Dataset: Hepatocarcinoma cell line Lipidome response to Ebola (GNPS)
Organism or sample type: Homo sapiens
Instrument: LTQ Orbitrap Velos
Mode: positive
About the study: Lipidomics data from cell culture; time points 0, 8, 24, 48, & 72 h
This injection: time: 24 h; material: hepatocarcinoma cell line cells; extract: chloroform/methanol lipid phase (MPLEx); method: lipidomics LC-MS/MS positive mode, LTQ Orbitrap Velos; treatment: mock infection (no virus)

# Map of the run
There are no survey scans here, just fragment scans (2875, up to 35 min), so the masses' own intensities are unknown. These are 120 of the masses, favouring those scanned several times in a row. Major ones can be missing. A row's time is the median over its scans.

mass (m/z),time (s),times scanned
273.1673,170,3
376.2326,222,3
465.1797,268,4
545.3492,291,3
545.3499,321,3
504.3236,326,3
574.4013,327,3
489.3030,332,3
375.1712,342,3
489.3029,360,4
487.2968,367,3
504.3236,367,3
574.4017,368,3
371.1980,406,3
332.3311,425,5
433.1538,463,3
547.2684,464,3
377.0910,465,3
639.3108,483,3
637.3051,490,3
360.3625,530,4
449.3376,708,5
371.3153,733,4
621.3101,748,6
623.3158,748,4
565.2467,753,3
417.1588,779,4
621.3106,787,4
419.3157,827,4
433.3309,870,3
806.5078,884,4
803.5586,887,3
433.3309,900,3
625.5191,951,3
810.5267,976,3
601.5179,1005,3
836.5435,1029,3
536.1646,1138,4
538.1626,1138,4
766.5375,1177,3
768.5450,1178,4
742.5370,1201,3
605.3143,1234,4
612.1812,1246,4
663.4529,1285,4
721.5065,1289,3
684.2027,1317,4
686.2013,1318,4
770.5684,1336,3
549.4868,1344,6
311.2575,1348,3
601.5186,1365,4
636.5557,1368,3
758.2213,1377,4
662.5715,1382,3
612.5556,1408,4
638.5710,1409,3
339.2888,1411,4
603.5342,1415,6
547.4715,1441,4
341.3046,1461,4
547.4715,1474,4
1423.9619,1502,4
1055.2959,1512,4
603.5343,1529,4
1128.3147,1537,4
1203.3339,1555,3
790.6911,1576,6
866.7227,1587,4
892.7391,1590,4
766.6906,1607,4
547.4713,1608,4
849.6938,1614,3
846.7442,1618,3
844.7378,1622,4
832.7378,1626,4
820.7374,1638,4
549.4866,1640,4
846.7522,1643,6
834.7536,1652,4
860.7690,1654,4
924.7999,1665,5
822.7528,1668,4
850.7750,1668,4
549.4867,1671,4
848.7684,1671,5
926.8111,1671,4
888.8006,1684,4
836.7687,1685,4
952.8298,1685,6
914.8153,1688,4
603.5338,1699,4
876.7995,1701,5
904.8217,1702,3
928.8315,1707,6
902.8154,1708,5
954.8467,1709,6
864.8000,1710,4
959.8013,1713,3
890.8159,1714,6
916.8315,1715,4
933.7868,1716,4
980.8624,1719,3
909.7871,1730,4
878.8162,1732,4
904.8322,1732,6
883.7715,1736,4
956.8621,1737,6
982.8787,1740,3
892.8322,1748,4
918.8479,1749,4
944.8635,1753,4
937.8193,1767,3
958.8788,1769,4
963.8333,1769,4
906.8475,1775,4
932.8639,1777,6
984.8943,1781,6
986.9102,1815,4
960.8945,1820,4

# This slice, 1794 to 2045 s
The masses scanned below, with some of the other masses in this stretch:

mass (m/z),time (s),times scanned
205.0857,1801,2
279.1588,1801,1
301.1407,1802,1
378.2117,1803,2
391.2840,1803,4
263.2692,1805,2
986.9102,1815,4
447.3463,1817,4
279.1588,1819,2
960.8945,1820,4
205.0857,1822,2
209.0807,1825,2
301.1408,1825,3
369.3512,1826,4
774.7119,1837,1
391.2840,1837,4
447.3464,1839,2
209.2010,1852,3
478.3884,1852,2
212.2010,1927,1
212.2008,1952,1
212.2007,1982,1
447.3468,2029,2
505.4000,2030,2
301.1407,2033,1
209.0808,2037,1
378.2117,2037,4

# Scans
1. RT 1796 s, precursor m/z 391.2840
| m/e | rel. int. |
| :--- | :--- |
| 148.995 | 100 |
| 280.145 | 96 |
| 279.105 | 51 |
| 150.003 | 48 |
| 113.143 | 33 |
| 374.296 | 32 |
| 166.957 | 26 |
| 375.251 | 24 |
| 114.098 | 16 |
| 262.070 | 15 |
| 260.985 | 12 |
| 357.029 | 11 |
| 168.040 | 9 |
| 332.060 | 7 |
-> Tentative composition C24H39O4+. This scan alone may not settle the call. Some main peaks are unassigned, so the spectrum may be mixed.

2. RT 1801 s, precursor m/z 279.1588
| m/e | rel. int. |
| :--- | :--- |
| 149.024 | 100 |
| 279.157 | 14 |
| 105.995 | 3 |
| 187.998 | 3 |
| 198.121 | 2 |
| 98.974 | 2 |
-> Likely formula C16H22O4 ([M+H]+, ion C16H23O4+). Confidence 0.77. Likely class: Benzene and substituted derivatives.
Peak assignments: 149.024 C8H5O3+; 279.157 C16H23O4+ (precursor)
Possible structures for C16H22O4 [M+H]+ (probability): 27% Diisobutyl phthalate, CC(C)COC(=O)c1ccccc1C(=O)OCC(C)C; 8% Dibutyl phthalate, CCCCOC(=O)c1ccccc1C(=O)OCCCC; 7% Octyl hydrogen phthalate, CCCCCCCCOC(=O)c1ccccc1C(=O)O; 58% none of these

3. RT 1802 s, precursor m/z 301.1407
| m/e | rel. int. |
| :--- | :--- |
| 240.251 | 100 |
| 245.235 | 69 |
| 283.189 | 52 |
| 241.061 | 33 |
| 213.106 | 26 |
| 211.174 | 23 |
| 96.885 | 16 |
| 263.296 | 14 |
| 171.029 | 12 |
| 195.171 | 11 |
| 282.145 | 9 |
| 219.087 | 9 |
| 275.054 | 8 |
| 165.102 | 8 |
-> Composition C16H22NaO4+; not identified further. This ion alone may not settle the call.

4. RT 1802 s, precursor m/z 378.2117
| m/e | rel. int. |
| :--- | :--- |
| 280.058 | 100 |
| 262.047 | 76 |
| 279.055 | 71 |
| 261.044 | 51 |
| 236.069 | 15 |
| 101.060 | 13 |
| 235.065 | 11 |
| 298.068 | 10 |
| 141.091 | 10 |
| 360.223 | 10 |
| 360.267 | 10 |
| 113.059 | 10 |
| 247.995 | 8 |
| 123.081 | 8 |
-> Fragments with one fitting formula: 141.091 C8H13O2+, 123.081 C8H11O+, 101.060 C5H9O2+. No confident formula. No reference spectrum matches.

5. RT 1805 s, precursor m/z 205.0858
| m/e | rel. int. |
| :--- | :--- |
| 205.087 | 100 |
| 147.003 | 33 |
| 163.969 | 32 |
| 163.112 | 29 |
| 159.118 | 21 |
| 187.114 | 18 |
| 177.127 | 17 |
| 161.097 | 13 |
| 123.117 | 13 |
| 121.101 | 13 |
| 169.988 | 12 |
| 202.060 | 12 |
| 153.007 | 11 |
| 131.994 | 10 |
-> Tentative composition C12H13O3+. This scan alone may not settle the call.

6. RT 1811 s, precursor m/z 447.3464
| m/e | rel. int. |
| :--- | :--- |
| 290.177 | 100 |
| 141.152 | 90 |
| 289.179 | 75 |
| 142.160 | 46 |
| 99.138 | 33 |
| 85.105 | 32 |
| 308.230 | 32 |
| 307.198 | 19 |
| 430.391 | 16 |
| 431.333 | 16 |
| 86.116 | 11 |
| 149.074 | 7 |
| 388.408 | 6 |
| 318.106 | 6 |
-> Likely formula C28H46O4 ([M+H]+, ion C28H47O4+). Some main peaks are unassigned, so the spectrum may be mixed.

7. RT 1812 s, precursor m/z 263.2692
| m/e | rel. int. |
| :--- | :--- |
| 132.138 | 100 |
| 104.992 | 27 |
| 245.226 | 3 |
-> Tentative composition C14H35N2O2+. Confidence 0.74.
Peak assignments: 132.138 C7H18NO+

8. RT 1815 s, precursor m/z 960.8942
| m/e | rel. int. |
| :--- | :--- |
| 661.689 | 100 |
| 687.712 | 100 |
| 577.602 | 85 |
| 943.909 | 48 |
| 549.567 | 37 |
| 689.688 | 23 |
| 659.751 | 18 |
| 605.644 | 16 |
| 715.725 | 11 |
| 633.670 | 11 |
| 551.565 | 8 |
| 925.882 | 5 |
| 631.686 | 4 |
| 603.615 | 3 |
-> Tentative composition C61H118NO6+.

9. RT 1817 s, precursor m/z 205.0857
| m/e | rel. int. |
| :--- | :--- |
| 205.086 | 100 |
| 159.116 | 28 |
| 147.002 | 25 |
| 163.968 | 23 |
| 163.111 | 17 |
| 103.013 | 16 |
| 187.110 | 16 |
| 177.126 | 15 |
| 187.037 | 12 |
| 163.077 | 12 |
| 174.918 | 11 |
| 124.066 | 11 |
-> Tentative composition C12H13O3+. This scan alone may not settle the call.

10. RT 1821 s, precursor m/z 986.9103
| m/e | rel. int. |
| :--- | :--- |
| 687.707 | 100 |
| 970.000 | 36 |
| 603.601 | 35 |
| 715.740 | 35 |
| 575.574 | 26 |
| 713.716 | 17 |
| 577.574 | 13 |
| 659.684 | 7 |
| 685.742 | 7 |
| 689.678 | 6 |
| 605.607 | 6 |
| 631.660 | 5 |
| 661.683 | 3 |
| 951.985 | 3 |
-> Tentative composition C63H120NO6+.

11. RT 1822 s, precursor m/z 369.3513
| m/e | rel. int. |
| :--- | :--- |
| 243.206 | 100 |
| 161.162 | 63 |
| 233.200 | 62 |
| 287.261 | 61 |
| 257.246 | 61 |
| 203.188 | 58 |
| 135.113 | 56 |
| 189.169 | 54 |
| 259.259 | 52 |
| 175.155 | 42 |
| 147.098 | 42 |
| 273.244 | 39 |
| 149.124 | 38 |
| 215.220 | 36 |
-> Composition C27H45+; not identified further. This scan alone may not settle the call. Some main peaks are unassigned, so the spectrum may be mixed.

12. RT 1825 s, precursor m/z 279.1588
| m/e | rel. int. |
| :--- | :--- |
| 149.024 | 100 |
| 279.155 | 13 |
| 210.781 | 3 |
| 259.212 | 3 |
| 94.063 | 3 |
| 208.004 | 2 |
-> Likely formula C16H22O4 ([M+H]+, ion C16H23O4+). Confidence 0.77. Likely class: Benzene and substituted derivatives.
Peak assignments: 149.024 C8H5O3+
Possible structures for C16H22O4 [M+H]+ (probability): 27% Dibutyl phthalate, CCCCOC(=O)c1ccccc1C(=O)OCCCC; 8% Diisobutyl phthalate, CC(C)COC(=O)c1ccccc1C(=O)OCC(C)C; 7% Octyl hydrogen phthalate, CCCCCCCCOC(=O)c1ccccc1C(=O)O; 58% none of these

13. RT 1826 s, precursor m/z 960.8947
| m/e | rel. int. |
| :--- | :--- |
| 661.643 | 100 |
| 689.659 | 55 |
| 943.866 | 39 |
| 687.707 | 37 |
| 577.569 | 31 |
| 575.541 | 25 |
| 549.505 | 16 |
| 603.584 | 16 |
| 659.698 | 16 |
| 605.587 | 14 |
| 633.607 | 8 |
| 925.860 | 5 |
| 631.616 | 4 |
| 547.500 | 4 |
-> Tentative composition C61H118NO6+.

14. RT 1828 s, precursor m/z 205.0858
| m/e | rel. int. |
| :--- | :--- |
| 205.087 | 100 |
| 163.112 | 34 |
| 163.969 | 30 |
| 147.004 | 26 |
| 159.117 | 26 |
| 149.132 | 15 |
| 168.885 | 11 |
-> Composition C12H13O3+; not identified further. This scan alone may not settle the call.

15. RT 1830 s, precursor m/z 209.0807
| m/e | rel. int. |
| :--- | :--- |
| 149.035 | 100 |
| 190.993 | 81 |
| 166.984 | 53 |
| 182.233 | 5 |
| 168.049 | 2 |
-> Composition C11H13O4+; not identified further. This scan alone may not settle the call. Some main peaks are unassigned, so the spectrum may be mixed.

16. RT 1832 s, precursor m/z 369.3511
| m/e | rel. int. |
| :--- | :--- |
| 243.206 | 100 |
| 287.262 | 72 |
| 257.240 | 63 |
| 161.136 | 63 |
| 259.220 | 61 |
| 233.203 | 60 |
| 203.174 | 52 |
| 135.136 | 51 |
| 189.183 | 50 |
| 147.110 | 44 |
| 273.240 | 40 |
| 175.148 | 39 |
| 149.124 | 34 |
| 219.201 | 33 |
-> Composition C27H45+; not identified further. This scan alone may not settle the call. Some main peaks are unassigned, so the spectrum may be mixed.

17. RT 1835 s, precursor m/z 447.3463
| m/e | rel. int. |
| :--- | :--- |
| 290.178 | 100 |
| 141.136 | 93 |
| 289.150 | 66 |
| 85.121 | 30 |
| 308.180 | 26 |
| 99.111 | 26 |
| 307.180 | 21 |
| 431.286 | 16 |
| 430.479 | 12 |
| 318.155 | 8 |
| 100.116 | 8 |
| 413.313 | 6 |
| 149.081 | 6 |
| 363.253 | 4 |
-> Tentative composition C28H47O4+. This scan alone may not settle the call. Some main peaks are unassigned, so the spectrum may be mixed.

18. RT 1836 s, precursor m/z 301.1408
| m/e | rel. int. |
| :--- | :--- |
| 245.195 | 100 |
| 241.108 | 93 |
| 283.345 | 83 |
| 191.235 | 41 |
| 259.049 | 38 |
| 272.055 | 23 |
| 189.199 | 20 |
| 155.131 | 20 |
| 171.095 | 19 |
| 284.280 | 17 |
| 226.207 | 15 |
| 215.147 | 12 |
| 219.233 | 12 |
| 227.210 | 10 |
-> Tentative composition C16H22NaO4+. This scan alone may not settle the call.

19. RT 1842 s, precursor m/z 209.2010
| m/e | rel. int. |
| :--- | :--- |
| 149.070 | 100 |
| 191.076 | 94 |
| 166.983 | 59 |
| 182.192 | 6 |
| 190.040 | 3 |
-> Reads as siloxane background ion. This scan alone may not settle the call. Confidence 0.91.

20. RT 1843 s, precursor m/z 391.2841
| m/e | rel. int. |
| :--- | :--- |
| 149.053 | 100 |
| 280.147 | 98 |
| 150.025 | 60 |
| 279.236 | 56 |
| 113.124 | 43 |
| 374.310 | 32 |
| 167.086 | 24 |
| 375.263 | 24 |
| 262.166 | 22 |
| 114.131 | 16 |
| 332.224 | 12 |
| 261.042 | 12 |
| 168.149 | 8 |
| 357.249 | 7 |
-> Tentative composition C24H39O4+. This scan alone may not settle the call. Some main peaks are unassigned, so the spectrum may be mixed.

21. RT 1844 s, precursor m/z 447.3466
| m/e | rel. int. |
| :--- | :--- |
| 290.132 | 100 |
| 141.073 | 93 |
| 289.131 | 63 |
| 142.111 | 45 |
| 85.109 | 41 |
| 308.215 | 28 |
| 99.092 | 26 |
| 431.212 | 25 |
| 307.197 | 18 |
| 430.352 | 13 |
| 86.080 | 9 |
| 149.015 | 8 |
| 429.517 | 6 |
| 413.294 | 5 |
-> Tentative composition C28H47O4+. This scan alone may not settle the call. Some main peaks are unassigned, so the spectrum may be mixed.

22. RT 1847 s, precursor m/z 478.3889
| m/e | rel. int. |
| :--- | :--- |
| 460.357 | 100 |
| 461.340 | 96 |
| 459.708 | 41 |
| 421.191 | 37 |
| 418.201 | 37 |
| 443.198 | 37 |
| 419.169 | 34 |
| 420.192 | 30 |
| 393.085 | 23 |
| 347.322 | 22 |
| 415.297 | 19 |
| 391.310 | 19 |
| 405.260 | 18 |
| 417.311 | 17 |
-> Tentative composition C29H52NO4+. Some main peaks are unassigned, so the spectrum may be mixed.

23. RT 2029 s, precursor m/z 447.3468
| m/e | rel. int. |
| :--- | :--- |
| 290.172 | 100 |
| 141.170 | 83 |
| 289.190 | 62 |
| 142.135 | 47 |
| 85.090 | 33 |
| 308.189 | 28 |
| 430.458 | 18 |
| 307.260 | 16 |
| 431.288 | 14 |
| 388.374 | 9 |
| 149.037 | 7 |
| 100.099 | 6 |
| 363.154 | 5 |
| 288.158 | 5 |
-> Tentative composition C28H47O4+. This scan alone may not settle the call. Some main peaks are unassigned, so the spectrum may be mixed.

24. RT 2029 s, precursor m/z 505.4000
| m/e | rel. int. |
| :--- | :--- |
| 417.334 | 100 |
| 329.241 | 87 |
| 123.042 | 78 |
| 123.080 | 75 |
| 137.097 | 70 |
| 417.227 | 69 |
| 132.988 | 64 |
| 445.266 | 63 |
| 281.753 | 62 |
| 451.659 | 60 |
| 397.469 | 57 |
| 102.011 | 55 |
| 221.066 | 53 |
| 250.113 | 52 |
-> Tentative composition C30H53N2O4+. This scan alone may not settle the call.

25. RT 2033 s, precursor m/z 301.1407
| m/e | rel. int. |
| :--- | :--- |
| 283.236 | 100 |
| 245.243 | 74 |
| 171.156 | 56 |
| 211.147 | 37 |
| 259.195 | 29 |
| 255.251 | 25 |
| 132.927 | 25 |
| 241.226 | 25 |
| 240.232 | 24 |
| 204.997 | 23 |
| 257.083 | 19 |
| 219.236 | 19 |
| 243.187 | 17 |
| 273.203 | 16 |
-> Composition C16H22NaO4+; not identified further. This ion alone may not settle the call.

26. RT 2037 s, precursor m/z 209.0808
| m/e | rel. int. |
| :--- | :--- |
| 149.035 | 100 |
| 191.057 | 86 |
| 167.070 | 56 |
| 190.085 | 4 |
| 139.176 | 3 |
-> Tentative composition C11H13O4+. This scan alone may not settle the call. Some main peaks are unassigned, so the spectrum may be mixed.

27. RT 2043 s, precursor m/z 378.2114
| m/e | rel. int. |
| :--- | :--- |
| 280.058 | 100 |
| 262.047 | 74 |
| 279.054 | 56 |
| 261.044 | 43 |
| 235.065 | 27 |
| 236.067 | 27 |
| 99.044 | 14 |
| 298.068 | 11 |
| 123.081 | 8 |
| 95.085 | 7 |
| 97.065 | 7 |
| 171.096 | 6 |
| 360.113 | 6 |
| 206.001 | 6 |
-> Tentative composition C17H32NO8+. This spectrum alone may not be enough to confirm it.

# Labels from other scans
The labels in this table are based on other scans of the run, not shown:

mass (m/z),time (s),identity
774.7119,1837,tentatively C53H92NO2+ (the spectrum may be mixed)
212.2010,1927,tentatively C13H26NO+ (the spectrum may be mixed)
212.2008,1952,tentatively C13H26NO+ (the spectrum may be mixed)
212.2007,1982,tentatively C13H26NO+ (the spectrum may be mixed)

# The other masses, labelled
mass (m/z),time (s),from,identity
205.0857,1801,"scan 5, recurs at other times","tentatively C12H13O3+ (perhaps background, or a peak's tail)"
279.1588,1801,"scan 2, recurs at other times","probably C16H22O4 [M+H]+ (perhaps background, or a peak's tail)"
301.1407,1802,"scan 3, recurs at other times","probably C16H22NaO4+ (perhaps background, or a peak's tail)"
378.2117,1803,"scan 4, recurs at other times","unknown (perhaps background, or a peak's tail)"
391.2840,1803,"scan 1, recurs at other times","tentatively C24H39O4+ (the spectrum may be mixed) (perhaps background, or a peak's tail)"
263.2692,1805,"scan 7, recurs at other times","tentatively C14H35N2O2+ (perhaps background, or a peak's tail)"
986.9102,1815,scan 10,tentatively C63H120NO6+
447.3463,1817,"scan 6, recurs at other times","probably C28H46O4 [M+H]+ (the spectrum may be mixed) (perhaps background, or a peak's tail)"
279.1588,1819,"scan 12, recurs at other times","probably C16H22O4 [M+H]+ (perhaps background, or a peak's tail)"
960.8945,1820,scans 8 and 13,tentatively C61H118NO6+
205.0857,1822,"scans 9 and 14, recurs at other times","tentatively C12H13O3+ (perhaps background, or a peak's tail)"
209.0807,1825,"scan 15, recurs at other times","probably C11H13O4+ (the spectrum may be mixed) (perhaps background, or a peak's tail)"
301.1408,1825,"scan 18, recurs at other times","tentatively C16H22NaO4+ (perhaps background, or a peak's tail)"
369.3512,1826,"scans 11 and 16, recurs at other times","probably C27H45+ (the spectrum may be mixed) (perhaps background, or a peak's tail)"
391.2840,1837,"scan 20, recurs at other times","tentatively C24H39O4+ (the spectrum may be mixed) (perhaps background, or a peak's tail)"
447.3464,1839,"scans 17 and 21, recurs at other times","tentatively C28H47O4+ (the spectrum may be mixed) (perhaps background, or a peak's tail)"
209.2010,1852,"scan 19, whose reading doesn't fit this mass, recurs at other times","unknown (perhaps background, or a peak's tail)"
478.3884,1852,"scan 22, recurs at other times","tentatively C29H52NO4+ (the spectrum may be mixed) (perhaps background, or a peak's tail)"
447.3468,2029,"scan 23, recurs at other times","tentatively C28H47O4+ (the spectrum may be mixed) (perhaps background, or a peak's tail)"
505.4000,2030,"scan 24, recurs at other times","tentatively C30H53N2O4+ (perhaps background, or a peak's tail)"
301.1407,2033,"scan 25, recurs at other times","probably C16H22NaO4+ (perhaps background, or a peak's tail)"
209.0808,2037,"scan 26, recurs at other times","tentatively C11H13O4+ (the spectrum may be mixed) (perhaps background, or a peak's tail)"
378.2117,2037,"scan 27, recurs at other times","tentatively C17H32NO8+ (perhaps background, or a peak's tail)"